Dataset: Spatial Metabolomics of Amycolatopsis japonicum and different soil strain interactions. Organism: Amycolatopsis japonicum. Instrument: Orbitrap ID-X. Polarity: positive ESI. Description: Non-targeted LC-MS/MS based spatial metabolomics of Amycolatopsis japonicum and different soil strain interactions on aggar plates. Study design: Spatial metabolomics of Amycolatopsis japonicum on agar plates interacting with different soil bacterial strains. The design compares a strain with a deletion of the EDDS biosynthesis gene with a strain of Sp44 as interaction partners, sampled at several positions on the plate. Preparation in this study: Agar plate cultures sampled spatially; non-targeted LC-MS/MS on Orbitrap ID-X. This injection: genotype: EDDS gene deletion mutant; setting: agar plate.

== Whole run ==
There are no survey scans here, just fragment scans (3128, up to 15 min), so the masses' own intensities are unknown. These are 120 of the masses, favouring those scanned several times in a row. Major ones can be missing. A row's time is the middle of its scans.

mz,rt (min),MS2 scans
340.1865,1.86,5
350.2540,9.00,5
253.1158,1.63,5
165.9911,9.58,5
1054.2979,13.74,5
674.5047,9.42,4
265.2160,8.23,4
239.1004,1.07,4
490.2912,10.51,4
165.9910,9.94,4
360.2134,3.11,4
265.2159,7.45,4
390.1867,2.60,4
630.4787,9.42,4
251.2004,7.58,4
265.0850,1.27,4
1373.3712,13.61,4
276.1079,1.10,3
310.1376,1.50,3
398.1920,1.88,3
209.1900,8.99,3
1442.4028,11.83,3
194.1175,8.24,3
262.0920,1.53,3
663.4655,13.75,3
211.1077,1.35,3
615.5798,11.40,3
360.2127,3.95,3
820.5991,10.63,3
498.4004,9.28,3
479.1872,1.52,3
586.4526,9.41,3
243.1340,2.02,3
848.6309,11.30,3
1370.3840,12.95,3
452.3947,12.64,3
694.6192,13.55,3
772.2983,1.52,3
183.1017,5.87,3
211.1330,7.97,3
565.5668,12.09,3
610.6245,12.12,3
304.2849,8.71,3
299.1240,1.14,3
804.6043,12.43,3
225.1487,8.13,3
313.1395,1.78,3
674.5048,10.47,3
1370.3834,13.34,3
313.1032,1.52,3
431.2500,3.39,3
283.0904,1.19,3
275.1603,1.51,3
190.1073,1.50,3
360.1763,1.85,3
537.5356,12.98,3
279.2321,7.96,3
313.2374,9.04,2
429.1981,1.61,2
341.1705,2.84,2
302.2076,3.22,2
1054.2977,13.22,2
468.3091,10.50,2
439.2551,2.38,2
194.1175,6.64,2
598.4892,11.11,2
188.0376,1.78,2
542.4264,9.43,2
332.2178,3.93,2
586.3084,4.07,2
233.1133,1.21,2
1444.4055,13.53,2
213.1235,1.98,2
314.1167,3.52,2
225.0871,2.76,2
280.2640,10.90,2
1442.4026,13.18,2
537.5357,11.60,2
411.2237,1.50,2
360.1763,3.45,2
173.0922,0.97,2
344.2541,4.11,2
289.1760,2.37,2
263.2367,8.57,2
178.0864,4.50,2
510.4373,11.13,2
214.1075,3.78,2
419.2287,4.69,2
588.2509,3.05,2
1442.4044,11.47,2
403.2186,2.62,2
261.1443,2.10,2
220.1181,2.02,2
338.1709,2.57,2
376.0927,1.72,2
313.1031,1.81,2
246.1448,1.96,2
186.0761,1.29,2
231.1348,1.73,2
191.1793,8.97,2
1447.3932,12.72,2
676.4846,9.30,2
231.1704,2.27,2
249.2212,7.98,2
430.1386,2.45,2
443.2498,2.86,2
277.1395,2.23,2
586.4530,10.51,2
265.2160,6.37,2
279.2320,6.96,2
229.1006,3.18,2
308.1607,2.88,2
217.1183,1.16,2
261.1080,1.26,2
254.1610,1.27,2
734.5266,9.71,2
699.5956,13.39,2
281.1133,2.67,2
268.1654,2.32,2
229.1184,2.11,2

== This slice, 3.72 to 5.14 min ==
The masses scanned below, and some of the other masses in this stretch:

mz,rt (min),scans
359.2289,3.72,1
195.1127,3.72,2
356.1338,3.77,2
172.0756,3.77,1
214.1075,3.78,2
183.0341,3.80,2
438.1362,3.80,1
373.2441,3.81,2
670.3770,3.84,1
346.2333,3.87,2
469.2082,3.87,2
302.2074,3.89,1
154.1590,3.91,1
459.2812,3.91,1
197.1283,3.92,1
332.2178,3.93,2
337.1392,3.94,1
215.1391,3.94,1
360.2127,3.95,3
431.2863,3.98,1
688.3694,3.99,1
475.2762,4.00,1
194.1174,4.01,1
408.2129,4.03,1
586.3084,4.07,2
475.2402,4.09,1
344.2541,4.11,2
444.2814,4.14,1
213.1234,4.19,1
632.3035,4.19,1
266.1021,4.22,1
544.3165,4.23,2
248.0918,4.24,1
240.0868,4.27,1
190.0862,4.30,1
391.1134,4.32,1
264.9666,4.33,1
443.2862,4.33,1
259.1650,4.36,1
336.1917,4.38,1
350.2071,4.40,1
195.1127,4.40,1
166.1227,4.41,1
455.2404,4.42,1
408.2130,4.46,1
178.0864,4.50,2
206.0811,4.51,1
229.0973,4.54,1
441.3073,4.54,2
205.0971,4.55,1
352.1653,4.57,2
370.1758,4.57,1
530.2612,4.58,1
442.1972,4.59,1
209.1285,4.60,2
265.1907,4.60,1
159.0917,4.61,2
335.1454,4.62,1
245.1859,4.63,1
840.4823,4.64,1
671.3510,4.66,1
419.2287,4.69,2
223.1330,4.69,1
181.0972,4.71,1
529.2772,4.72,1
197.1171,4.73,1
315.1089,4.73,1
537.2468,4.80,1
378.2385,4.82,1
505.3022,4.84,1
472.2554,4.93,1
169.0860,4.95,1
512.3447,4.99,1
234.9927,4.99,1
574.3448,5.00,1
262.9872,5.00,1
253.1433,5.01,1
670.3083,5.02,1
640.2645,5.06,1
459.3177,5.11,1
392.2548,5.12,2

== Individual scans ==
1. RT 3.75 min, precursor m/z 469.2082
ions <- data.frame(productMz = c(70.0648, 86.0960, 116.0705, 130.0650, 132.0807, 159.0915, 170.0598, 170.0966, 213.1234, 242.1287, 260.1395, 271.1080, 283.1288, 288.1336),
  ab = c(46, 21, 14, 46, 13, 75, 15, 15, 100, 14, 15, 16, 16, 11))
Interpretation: Likely CC(O)C(NC(=O)C(N)Cc1c[nH]c2ccccc12)C(=O)NC(Cc1ccc(O)cc1)C(=O)O or a close isomer (C24H28N4O6, [M+H]+). Likely class: Polypeptides.
Peaks:
70.0648 = C4H8N+
86.0960 = C5H12N+
116.0705 = C5H10NO2+
130.0650 = C9H8N+
132.0807 = C9H10N+
159.0915 = C10H11N2+
170.0598 = C11H8NO+
170.0966 = C12H12N+
213.1234 = C10H17N2O3+
242.1287 = C14H16N3O+
260.1395 = C14H18N3O2+
271.1080 = C15H15N2O3+
283.1288 = C13H19N2O5+
288.1336 = C15H18N3O3+

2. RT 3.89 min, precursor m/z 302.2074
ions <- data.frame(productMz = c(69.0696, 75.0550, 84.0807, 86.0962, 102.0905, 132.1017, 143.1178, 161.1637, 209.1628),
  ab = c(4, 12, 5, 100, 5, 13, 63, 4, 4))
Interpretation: Ion C14H28N3O4+, likely [M+H]+ of C14H27N3O4; structure open.
Structure candidates for C14H27N3O4 [M+H]+, most likely first:
Gly-Ile-Ile, CCC(C)C(NC(=O)C(NC(=O)CN)C(C)CC)C(=O)O: 17%
Gly-Leu-Ile, CCC(C)C(NC(=O)C(CC(C)C)NC(=O)CN)C(=O)O: 5%
Gly-Ile-Leu, CCC(C)C(NC(=O)CN)C(=O)NC(CC(C)C)C(=O)O: 4%
other: 74%
Peaks:
69.0696 = C5H9+
75.0550 = C2H7N2O+
84.0807 = C5H10N+
86.0962 = C5H12N+
102.0905 = C5H12NO+
132.1017 = C6H14NO2+
143.1178 = C7H15N2O+

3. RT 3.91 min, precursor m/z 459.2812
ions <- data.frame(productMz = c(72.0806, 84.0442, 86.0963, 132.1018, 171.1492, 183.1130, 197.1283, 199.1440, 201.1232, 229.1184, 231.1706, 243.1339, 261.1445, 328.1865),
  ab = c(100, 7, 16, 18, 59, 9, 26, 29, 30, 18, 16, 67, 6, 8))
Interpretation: Ion C21H39N4O7+, likely [M+H]+ of C21H38N4O7; structure open.
Structure candidates for C21H38N4O7 [M+H]+, most likely first:
CC(C)CC(NC(=O)C(CCC(=O)O)NC(=O)C(NC(=O)C(N)C(C)C)C(C)C)C(=O)O (in silico): 13%
CCC(C)C(NC(=O)C(CCC(=O)O)NC(=O)C(NC(=O)C(N)C(C)C)C(C)C)C(=O)O (in silico): 3%
other: 84%
Peaks:
72.0806 = C4H10N+
84.0442 = C4H6NO+
86.0963 = C5H12N+
132.1018 = C6H14NO2+
171.1492 = C9H19N2O+
183.1130 = C9H15N2O2+
197.1283 = C10H17N2O2+
199.1440 = C10H19N2O2+
201.1232 = C9H17N2O3+
229.1184 = C10H17N2O4+
231.1706 = C11H23N2O3+
243.1339 = C11H19N2O4+
261.1445 = C11H21N2O5+
328.1865 = C15H26N3O5+

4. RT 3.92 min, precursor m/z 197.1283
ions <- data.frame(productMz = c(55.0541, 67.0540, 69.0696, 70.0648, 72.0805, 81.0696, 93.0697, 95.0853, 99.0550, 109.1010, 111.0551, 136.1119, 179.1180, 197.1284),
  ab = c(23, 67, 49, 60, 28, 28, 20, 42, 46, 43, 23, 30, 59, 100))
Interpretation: Composition C10H17N2O2+; not identified further.
Peaks:
55.0541 = C4H7+
67.0540 = C5H7+
69.0696 = C5H9+
70.0648 = C4H8N+
72.0805 = C4H10N+
81.0696 = C6H9+
93.0697 = C7H9+
95.0853 = C7H11+
99.0550 = C4H7N2O+
109.1010 = C8H13+
111.0551 = C5H7N2O+
136.1119 = C9H14N+
179.1180 = C10H15N2O+
197.1284 = precursor

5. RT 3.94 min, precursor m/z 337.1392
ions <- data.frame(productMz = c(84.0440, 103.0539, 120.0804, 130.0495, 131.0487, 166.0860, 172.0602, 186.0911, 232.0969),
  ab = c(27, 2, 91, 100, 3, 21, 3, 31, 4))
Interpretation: Ion C16H21N2O6+, likely [M+H]+ of C16H20N2O6; structure open.
Structure candidates for C16H20N2O6 [M+H]+, most likely first:
CC(=O)NC(CCC(=O)NC(Cc1ccccc1)C(=O)O)C(=O)O (in silico): 19%
other: 81%
Peaks:
84.0440 = C4H6NO+
120.0804 = C8H10N+
130.0495 = C5H8NO3+
166.0860 = C9H12NO2+
186.0911 = C12H12NO+

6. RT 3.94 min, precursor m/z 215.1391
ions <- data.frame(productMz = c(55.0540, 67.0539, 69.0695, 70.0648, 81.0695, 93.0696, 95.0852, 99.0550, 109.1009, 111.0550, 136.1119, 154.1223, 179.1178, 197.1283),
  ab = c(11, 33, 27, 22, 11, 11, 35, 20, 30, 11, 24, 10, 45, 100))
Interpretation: Composition C10H19N2O3+; not identified further. Possibly formed in the source.
Peaks:
55.0540 = C4H7+
67.0539 = C5H7+
69.0695 = C5H9+
70.0648 = C4H8N+
81.0695 = C6H9+
93.0696 = C7H9+
95.0852 = C7H11+
99.0550 = C4H7N2O+
109.1009 = C8H13+
111.0550 = C5H7N2O+
136.1119 = C9H14N+
154.1223 = C9H16NO+
179.1178 = C10H15N2O+
197.1283 = C10H17N2O2+

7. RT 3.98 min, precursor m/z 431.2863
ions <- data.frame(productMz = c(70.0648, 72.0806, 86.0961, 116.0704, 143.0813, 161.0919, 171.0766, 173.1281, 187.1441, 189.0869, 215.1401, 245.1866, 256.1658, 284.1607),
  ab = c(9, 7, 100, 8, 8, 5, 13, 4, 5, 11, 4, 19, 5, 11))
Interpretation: Ion C20H39N4O6+, likely [M+H]+ of C20H38N4O6; structure open. This scan alone may not settle the call.
Peaks:
70.0648 = C4H8N+
72.0806 = C4H10N+
86.0961 = C5H12N+
116.0704 = C5H10NO2+
143.0813 = C6H11N2O2+
161.0919 = C6H13N2O3+
171.0766 = C7H11N2O3+
187.1441 = C9H19N2O2+
189.0869 = C7H13N2O4+
245.1866 = C12H25N2O3+
256.1658 = C12H22N3O3+
284.1607 = C13H22N3O4+

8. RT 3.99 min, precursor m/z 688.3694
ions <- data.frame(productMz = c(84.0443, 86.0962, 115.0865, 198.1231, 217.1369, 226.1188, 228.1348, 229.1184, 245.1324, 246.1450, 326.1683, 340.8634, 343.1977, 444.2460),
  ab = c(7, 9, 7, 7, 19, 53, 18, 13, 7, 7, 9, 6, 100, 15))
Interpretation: Fragments with one fitting formula: 115.0865 C5H11N2O+, 86.0962 C5H12N+, 84.0443 C4H6NO+.

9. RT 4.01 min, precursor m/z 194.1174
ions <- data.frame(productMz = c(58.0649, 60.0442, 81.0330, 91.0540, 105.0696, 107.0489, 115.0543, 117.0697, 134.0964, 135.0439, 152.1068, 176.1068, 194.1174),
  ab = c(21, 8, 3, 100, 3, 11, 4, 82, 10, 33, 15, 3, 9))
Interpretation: Ion C11H16NO2+, likely [M+H]+ of C11H15NO2; structure open.
Structure candidates for C11H15NO2 [M+H]+, most likely first:
(2-amino-3-phenylpropyl) acetate, CC(=O)OCC(N)Cc1ccccc1 (in silico): 14%
other: 86%
Peaks:
58.0649 = C3H8N+
60.0442 = C2H6NO+
91.0540 = C7H7+
107.0489 = C7H7O+
117.0697 = C9H9+
134.0964 = C9H12N+
135.0439 = C8H7O2+
152.1068 = C9H14NO+
194.1174 = precursor

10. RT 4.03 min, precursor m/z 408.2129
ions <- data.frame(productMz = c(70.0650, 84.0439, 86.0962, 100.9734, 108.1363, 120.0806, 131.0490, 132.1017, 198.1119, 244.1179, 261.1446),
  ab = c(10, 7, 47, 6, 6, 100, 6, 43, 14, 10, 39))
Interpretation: Ion C20H30N3O6+, likely [M+H]+ of C20H29N3O6; structure open.
Structure candidates for C20H29N3O6 [M+H]+, most likely first:
CC(C)CC(NC(=O)CCC(NC(=O)C(N)Cc1ccccc1)C(=O)O)C(=O)O (in silico): 16%
other: 84%
Peaks:
70.0650 = C4H8N+
84.0439 = C4H6NO+
86.0962 = C5H12N+
120.0806 = C8H10N+
131.0490 = C9H7O+
132.1017 = C6H14NO2+
198.1119 = C10H16NO3+
244.1179 = C11H18NO5+
261.1446 = C11H21N2O5+

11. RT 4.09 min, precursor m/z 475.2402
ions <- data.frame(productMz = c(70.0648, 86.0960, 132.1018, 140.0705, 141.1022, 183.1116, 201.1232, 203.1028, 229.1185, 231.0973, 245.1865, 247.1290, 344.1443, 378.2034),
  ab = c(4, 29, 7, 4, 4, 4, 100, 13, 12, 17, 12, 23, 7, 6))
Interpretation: Ion C20H35N4O9+, likely [M+H]+ of C20H34N4O9; structure open.
Peaks:
70.0648 = C4H8N+
86.0960 = C5H12N+
132.1018 = C6H14NO2+
140.0705 = C7H10NO2+
141.1022 = C7H13N2O+
183.1116 = C9H15N2O2+
201.1232 = C9H17N2O3+
203.1028 = C8H15N2O4+
229.1185 = C10H17N2O4+
231.0973 = C9H15N2O5+
245.1865 = C12H25N2O3+
247.1290 = C10H19N2O5+
344.1443 = C14H22N3O7+

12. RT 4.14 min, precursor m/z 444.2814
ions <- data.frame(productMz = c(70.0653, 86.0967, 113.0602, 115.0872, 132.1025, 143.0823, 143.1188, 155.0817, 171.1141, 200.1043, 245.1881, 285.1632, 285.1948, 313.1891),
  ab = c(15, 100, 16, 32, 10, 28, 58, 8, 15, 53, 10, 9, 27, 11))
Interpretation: Ion formula probably C20H38N5O6+. Another ion of the same compound would help confirm this.
Peaks:
70.0653 = C4H8N+
86.0967 = C5H12N+
113.0602 = C6H9O2+
115.0872 = C5H11N2O+
132.1025 = C6H14NO2+
155.0817 = C7H11N2O2+
285.1948 = C18H25N2O+

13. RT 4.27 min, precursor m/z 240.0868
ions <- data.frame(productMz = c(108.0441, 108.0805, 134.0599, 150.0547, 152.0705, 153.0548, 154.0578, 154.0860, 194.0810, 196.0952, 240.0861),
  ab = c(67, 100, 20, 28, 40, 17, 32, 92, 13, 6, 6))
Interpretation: Ion C11H14NO5+, likely [M+H]+ of C11H13NO5; structure open.
Structure candidates for C11H13NO5 [M+H]+, most likely first:
CC(=O)c1c(C)c(C(=O)O)c(CC(=O)O)n1C: 15%
COC(=O)C1Cc2cnoc2CC1(C)C(=O)O: 5%
CC(=O)C(C(=O)O)c1c(C(=O)O)c(C)cn1C: 4%
other: 76%
Peaks:
108.0441 = C6H6NO+
108.0805 = C7H10N+
134.0599 = C8H8NO+
150.0547 = C8H8NO2+
152.0705 = C8H10NO2+
153.0548 = C8H9O3+
154.0860 = C8H12NO2+
194.0810 = C10H12NO3+
240.0861 = precursor

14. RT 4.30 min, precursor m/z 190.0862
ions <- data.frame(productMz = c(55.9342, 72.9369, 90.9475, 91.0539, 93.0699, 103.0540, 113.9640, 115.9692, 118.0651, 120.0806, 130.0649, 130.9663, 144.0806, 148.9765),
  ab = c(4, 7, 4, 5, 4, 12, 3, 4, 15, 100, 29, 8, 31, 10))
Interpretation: Ion C11H12NO2+, likely [M+H]+ of C11H11NO2; structure open.
Peaks:
91.0539 = C7H7+
93.0699 = C7H9+
103.0540 = C8H7+
118.0651 = C8H8N+
120.0806 = C8H10N+
130.0649 = C9H8N+
144.0806 = C10H10N+

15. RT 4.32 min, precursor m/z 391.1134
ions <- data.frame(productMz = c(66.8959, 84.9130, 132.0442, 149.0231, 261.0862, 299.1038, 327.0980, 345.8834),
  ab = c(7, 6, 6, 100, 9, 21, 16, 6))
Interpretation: Ion formula probably C18H19N2O8+.
Peaks:
132.0442 = C8H6NO+
149.0231 = C8H5O3+
261.0862 = C13H13N2O4+
327.0980 = C17H15N2O5+

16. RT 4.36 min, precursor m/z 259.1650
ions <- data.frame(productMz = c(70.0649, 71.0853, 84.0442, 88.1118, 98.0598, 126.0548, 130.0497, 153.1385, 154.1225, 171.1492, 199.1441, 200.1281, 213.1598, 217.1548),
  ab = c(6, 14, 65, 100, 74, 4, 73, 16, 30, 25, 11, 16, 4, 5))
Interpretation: Ion C12H23N2O4+, likely [M+H]+ of C12H22N2O4; structure open.
Structure candidates for C12H22N2O4 [M+H]+, most likely first:
CCCCCNC(=O)CCC(NC(C)=O)C(=O)O (in silico): 9%
CC(=O)NC(CCC(=O)NCCC(C)C)C(=O)O (in silico): 4%
other: 87%
Peaks:
70.0649 = C4H8N+
71.0853 = C5H11+
84.0442 = C4H6NO+
88.1118 = C5H14N+
98.0598 = C5H8NO+
130.0497 = C5H8NO3+
153.1385 = C9H17N2+
154.1225 = C9H16NO+
171.1492 = C9H19N2O+
199.1441 = C10H19N2O2+
200.1281 = C10H18NO3+
213.1598 = C11H21N2O2+
217.1548 = C10H21N2O3+

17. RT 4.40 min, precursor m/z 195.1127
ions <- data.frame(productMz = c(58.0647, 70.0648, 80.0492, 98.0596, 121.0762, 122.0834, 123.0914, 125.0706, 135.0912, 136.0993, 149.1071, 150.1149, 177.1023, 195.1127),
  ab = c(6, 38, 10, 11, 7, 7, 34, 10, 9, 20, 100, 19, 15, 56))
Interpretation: Composition C10H15N2O2+; not identified further.
Peaks:
58.0647 = C3H8N+
70.0648 = C4H8N+
80.0492 = C5H6N+
98.0596 = C5H8NO+
121.0762 = C7H9N2+
123.0914 = C7H11N2+
125.0706 = C6H9N2O+
135.0912 = C8H11N2+
136.0993 = C8H12N2+•
149.1071 = C9H13N2+
150.1149 = C9H14N2+•
177.1023 = C10H13N2O+
195.1127 = precursor

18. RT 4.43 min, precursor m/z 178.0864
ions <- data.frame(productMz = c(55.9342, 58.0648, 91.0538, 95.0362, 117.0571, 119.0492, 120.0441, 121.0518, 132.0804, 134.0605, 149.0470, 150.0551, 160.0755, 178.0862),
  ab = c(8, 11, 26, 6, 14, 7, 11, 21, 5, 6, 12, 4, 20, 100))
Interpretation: Composition C10H12NO2+; not identified further.
Peaks:
58.0648 = C3H8N+
91.0538 = C7H7+
95.0362 = C5H5NO+•
117.0571 = C8H7N+•
119.0492 = C8H7O+
120.0441 = C7H6NO+
121.0518 = C7H7NO+•
132.0804 = C9H10N+
134.0605 = C8H8NO+
149.0470 = C8H7NO2+•
150.0551 = C8H8NO2+
160.0755 = C10H10NO+
178.0862 = precursor

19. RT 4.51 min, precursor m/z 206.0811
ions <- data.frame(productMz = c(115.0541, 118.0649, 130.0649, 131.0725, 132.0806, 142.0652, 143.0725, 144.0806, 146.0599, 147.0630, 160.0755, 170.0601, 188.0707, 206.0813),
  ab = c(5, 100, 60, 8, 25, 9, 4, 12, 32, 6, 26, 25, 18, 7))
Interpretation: [M+H]+ of Indolelactic acid (C11H11NO3); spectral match. O=C(O)C(O)Cc1c[nH]c2ccccc12.
Peaks:
115.0541 = C9H7+
118.0649 = C8H8N+ from *c1c[nH]c2ccccc12
130.0649 = C9H8N+ indolylmethyl (quinolinium)
132.0806 = C9H10N+ from *Cc1c[nH]c2ccccc12
142.0652 = C10H8N+
144.0806 = C10H10N+
146.0599 = C9H8NO+
160.0755 = C10H10NO+
170.0601 = C11H8NO+
188.0707 = C11H10NO2+
206.0813 = precursor

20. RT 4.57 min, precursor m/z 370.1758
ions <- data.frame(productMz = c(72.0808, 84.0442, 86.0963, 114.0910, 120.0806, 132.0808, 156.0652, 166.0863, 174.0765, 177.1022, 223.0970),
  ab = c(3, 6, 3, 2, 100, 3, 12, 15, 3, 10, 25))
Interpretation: Likely Phe-Gly-Phe, NC(Cc1ccccc1)C(=O)NCC(=O)NC(Cc1ccccc1)C(=O)O or a close isomer (C20H23N3O4, [M+H]+).
Peaks:
84.0442 = C4H6NO+
120.0806 = C8H10N+
156.0652 = C7H10NO3+
166.0863 = C9H12NO2+
177.1022 = C10H13N2O+
223.0970 = C12H15O4+

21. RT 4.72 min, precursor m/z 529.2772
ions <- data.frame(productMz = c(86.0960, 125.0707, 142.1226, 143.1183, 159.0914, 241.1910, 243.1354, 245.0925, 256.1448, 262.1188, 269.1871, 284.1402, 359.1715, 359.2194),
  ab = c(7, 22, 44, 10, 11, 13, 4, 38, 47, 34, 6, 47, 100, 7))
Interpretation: Ion C26H37N6O6+, likely [M+H]+ of C26H36N6O6; structure open. Likely class: Polypeptides.
Structure candidates for C26H36N6O6 [M+H]+, most likely first:
CCC(C)C(NC(=O)CN)C(=O)N1CCCC1C(=O)NC(Cc1c[nH]c2ccccc12)C(=O)NCC(=O)O (in silico): 7%
CC(C)CC(NC(=O)CN)C(=O)N1CCCC1C(=O)NC(Cc1c[nH]c2ccccc12)C(=O)NCC(=O)O (in silico): 7%
other: 86%
Peaks:
86.0960 = C5H12N+
125.0707 = C6H9N2O+
142.1226 = C8H16NO+
143.1183 = C7H15N2O+
159.0914 = C10H11N2+
241.1910 = C13H25N2O2+
243.1354 = C12H15N6+
245.0925 = C13H13N2O3+
256.1448 = C15H18N3O+
262.1188 = C13H16N3O3+
284.1402 = C18H20O3+•
359.1715 = C18H23N4O4+
359.2194 = C18H27N6O2+

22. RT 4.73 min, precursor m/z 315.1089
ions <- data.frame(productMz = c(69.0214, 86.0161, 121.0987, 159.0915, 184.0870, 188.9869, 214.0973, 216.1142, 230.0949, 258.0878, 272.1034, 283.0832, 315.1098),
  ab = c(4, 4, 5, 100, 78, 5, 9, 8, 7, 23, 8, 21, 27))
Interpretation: Ion C15H15N4O4+, likely [M+H]+ of C15H14N4O4; structure open. Likely class: Pteridines and derivatives.
Peaks:
159.0915 = C10H11N2+
184.0870 = C11H10N3+
214.0973 = C12H12N3O+
258.0878 = C13H12N3O3+
272.1034 = C14H14N3O3+
283.0832 = C14H11N4O3+
315.1098 = precursor

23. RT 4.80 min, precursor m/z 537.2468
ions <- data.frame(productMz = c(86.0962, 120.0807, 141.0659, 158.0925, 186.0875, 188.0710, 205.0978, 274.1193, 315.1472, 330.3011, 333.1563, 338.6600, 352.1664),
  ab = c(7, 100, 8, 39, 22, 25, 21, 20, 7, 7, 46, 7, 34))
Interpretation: Ion formula probably C27H33N6O6+.
Peaks:
86.0962 = C5H12N+
120.0807 = C8H10N+
141.0659 = C6H9N2O2+
158.0925 = C6H12N3O2+
186.0875 = C7H12N3O3+
188.0710 = C11H10NO2+
205.0978 = C11H13N2O2+

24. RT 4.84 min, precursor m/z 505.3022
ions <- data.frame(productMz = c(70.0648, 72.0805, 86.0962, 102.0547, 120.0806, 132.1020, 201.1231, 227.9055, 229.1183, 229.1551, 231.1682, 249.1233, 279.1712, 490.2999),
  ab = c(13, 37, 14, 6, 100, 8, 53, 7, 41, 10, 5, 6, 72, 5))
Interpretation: Ion formula probably C26H41N4O6+.
Peaks:
70.0648 = C4H8N+
72.0805 = C4H10N+
86.0962 = C5H12N+
102.0547 = C4H8NO2+
120.0806 = C8H10N+
132.1020 = C6H14NO2+
201.1231 = C9H17N2O3+
229.1183 = C10H17N2O4+
229.1551 = C11H21N2O3+
249.1233 = C13H17N2O3+

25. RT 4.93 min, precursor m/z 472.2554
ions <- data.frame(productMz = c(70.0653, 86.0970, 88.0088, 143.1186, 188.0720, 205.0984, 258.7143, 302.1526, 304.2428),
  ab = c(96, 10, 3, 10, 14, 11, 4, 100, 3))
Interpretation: Ion C24H34N5O5+, likely [M+H]+ of C24H33N5O5; structure open.
Structure candidates for C24H33N5O5 [M+H]+, most likely first:
CCC(C)C(NC(=O)CN)C(=O)N1CCCC1C(=O)NC(Cc1c[nH]c2ccccc12)C(=O)O (in silico): 13%
CC(C)CC(NC(=O)CN)C(=O)N1CCCC1C(=O)NC(Cc1c[nH]c2ccccc12)C(=O)O (in silico): 9%
other: 78%
Peaks:
70.0653 = C4H8N+
86.0970 = C5H12N+
143.1186 = C7H15N2O+
302.1526 = C21H20NO+

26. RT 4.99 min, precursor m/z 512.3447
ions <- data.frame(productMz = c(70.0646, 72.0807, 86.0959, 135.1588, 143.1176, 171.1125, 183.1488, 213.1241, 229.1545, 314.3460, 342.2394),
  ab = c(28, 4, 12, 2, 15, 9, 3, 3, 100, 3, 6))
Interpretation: Ion C25H46N5O6+, likely [M+H]+ of C25H45N5O6; structure open.
Peaks:
70.0646 = C4H8N+
72.0807 = C4H10N+
86.0959 = C5H12N+
143.1176 = C7H15N2O+
171.1125 = C8H15N2O2+
229.1545 = C11H21N2O3+

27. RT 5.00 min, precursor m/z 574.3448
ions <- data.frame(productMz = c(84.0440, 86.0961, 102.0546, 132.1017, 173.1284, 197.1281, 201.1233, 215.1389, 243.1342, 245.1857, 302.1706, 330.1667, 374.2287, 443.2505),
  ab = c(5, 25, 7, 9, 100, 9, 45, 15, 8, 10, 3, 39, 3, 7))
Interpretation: Ion C26H48N5O9+, likely [M+H]+ of C26H47N5O9; structure open.
Peaks:
84.0440 = C4H6NO+
86.0961 = C5H12N+
102.0546 = C4H8NO2+
132.1017 = C6H14NO2+
173.1284 = C8H17N2O2+
197.1281 = C10H17N2O2+
201.1233 = C9H17N2O3+
215.1389 = C10H19N2O3+
243.1342 = C11H19N2O4+
245.1857 = C12H25N2O3+

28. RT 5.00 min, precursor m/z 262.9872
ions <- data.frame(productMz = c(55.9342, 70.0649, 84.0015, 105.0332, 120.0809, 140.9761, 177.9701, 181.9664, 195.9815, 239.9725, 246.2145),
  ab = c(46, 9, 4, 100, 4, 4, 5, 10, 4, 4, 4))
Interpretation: Reads as inorganic or metal-containing ion.

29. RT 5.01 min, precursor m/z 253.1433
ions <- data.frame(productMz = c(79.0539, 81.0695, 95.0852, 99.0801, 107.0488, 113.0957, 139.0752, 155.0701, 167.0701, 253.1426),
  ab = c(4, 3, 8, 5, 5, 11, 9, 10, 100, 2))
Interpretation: Ion C14H21O4+, likely [M+H]+ of C14H20O4; structure open.
Peaks:
95.0852 = C7H11+
99.0801 = C6H11O+
107.0488 = C7H7O+
113.0957 = C7H13O+
139.0752 = C8H11O2+
155.0701 = C8H11O3+
167.0701 = C9H11O3+
253.1426 = precursor

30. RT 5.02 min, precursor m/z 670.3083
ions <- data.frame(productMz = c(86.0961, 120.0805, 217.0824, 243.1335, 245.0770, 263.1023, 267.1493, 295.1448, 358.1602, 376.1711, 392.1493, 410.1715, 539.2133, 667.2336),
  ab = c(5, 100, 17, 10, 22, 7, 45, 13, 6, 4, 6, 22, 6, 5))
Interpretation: Ion C33H44N5O10+, likely [M+H]+ of C33H43N5O10; structure open.
Peaks:
86.0961 = C5H12N+
120.0805 = C8H10N+
217.0824 = C8H13N2O5+
243.1335 = C11H19N2O4+
245.0770 = C9H13N2O6+
263.1023 = C13H15N2O4+
267.1493 = C17H19N2O+
295.1448 = C18H19N2O2+
358.1602 = C15H24N3O7+
376.1711 = C15H26N3O8+
392.1493 = C23H22NO5+
410.1715 = C22H24N3O5+
539.2133 = C27H31N4O8+

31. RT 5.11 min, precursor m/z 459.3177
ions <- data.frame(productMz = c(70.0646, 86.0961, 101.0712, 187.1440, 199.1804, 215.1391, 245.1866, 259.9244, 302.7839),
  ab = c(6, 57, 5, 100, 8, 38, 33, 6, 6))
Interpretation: Ion C22H43N4O6+, likely [M+H]+ of C22H42N4O6; structure open.
Peaks:
70.0646 = C4H8N+
86.0961 = C5H12N+
101.0712 = C4H9N2O+
187.1440 = C9H19N2O2+
199.1804 = C11H23N2O+
215.1391 = C10H19N2O3+
245.1866 = C12H25N2O3+

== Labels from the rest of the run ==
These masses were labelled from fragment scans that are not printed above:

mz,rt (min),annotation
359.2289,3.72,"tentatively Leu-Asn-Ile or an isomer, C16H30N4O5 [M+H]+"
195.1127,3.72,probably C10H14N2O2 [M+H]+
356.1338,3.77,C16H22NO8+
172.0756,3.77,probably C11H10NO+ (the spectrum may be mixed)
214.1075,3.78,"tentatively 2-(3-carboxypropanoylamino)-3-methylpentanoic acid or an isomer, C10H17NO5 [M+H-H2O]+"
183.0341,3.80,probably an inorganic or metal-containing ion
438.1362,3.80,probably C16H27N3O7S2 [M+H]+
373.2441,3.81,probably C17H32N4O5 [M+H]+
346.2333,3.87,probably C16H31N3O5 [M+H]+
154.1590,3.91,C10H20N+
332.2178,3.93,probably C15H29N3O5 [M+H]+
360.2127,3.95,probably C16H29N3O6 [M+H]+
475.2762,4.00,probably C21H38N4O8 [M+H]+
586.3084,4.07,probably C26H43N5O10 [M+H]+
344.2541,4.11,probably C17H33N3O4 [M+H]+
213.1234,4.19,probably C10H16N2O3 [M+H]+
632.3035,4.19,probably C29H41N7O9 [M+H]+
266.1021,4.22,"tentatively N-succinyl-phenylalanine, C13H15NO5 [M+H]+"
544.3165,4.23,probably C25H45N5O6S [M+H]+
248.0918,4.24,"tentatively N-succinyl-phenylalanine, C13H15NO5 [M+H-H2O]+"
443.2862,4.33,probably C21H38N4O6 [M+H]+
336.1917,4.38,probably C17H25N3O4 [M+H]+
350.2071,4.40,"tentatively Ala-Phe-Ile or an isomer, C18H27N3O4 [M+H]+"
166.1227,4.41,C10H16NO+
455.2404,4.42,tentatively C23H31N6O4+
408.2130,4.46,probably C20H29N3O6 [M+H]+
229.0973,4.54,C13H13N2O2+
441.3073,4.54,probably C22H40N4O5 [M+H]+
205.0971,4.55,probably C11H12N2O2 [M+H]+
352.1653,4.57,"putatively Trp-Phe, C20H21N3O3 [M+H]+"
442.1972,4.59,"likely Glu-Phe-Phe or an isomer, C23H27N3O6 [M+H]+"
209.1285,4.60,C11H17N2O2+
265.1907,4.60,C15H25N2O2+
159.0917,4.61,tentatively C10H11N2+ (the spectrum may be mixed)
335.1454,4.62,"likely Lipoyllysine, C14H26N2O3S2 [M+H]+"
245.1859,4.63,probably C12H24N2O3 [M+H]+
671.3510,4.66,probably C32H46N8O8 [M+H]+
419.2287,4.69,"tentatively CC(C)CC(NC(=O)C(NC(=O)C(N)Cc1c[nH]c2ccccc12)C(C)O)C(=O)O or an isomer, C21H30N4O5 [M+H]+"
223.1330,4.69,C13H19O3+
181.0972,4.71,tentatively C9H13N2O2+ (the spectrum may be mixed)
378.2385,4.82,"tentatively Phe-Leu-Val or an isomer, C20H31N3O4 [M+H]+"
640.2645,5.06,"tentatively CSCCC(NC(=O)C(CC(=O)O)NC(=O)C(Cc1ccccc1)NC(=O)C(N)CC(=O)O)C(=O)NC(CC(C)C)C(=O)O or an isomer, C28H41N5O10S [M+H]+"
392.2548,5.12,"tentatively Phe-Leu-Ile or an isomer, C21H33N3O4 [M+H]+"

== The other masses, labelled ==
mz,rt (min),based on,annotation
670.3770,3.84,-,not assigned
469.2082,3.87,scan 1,"likely CC(O)C(NC(=O)C(N)Cc1c[nH]c2ccccc12)C(=O)NC(Cc1ccc(O)cc1)C(=O)O or an isomer, C24H28N4O6 [M+H]+"
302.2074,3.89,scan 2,probably C14H27N3O4 [M+H]+
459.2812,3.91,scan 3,probably C21H38N4O7 [M+H]+
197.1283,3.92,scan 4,C10H17N2O2+
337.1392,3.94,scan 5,probably C16H20N2O6 [M+H]+
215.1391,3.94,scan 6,C10H19N2O3+
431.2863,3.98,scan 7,probably C20H38N4O6 [M+H]+
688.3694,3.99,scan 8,not assigned
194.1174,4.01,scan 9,probably C11H15NO2 [M+H]+
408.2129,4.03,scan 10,probably C20H29N3O6 [M+H]+
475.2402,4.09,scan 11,probably C20H34N4O9 [M+H]+
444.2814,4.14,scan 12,tentatively C20H38N5O6+
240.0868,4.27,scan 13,probably C11H13NO5 [M+H]+
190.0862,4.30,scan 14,probably C11H11NO2 [M+H]+
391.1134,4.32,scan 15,tentatively C18H19N2O8+
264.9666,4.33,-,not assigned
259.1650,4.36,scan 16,probably C12H22N2O4 [M+H]+
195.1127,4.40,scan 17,C10H15N2O2+
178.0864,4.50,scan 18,C10H12NO2+
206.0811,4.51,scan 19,"putatively Indolelactic acid, C11H11NO3 [M+H]+"
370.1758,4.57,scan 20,"likely Phe-Gly-Phe or an isomer, C20H23N3O4 [M+H]+"
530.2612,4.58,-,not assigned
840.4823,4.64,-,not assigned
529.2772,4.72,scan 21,probably C26H36N6O6 [M+H]+
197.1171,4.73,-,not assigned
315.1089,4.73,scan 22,probably C15H14N4O4 [M+H]+
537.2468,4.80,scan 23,tentatively C27H33N6O6+
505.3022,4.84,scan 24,tentatively C26H41N4O6+
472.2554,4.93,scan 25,probably C24H33N5O5 [M+H]+
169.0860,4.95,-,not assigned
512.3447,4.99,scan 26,probably C25H45N5O6 [M+H]+
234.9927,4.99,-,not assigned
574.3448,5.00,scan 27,probably C26H47N5O9 [M+H]+
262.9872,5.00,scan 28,probably an inorganic or metal-containing ion
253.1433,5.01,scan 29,probably C14H20O4 [M+H]+
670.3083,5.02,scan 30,probably C33H43N5O10 [M+H]+
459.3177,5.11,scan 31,probably C22H42N4O6 [M+H]+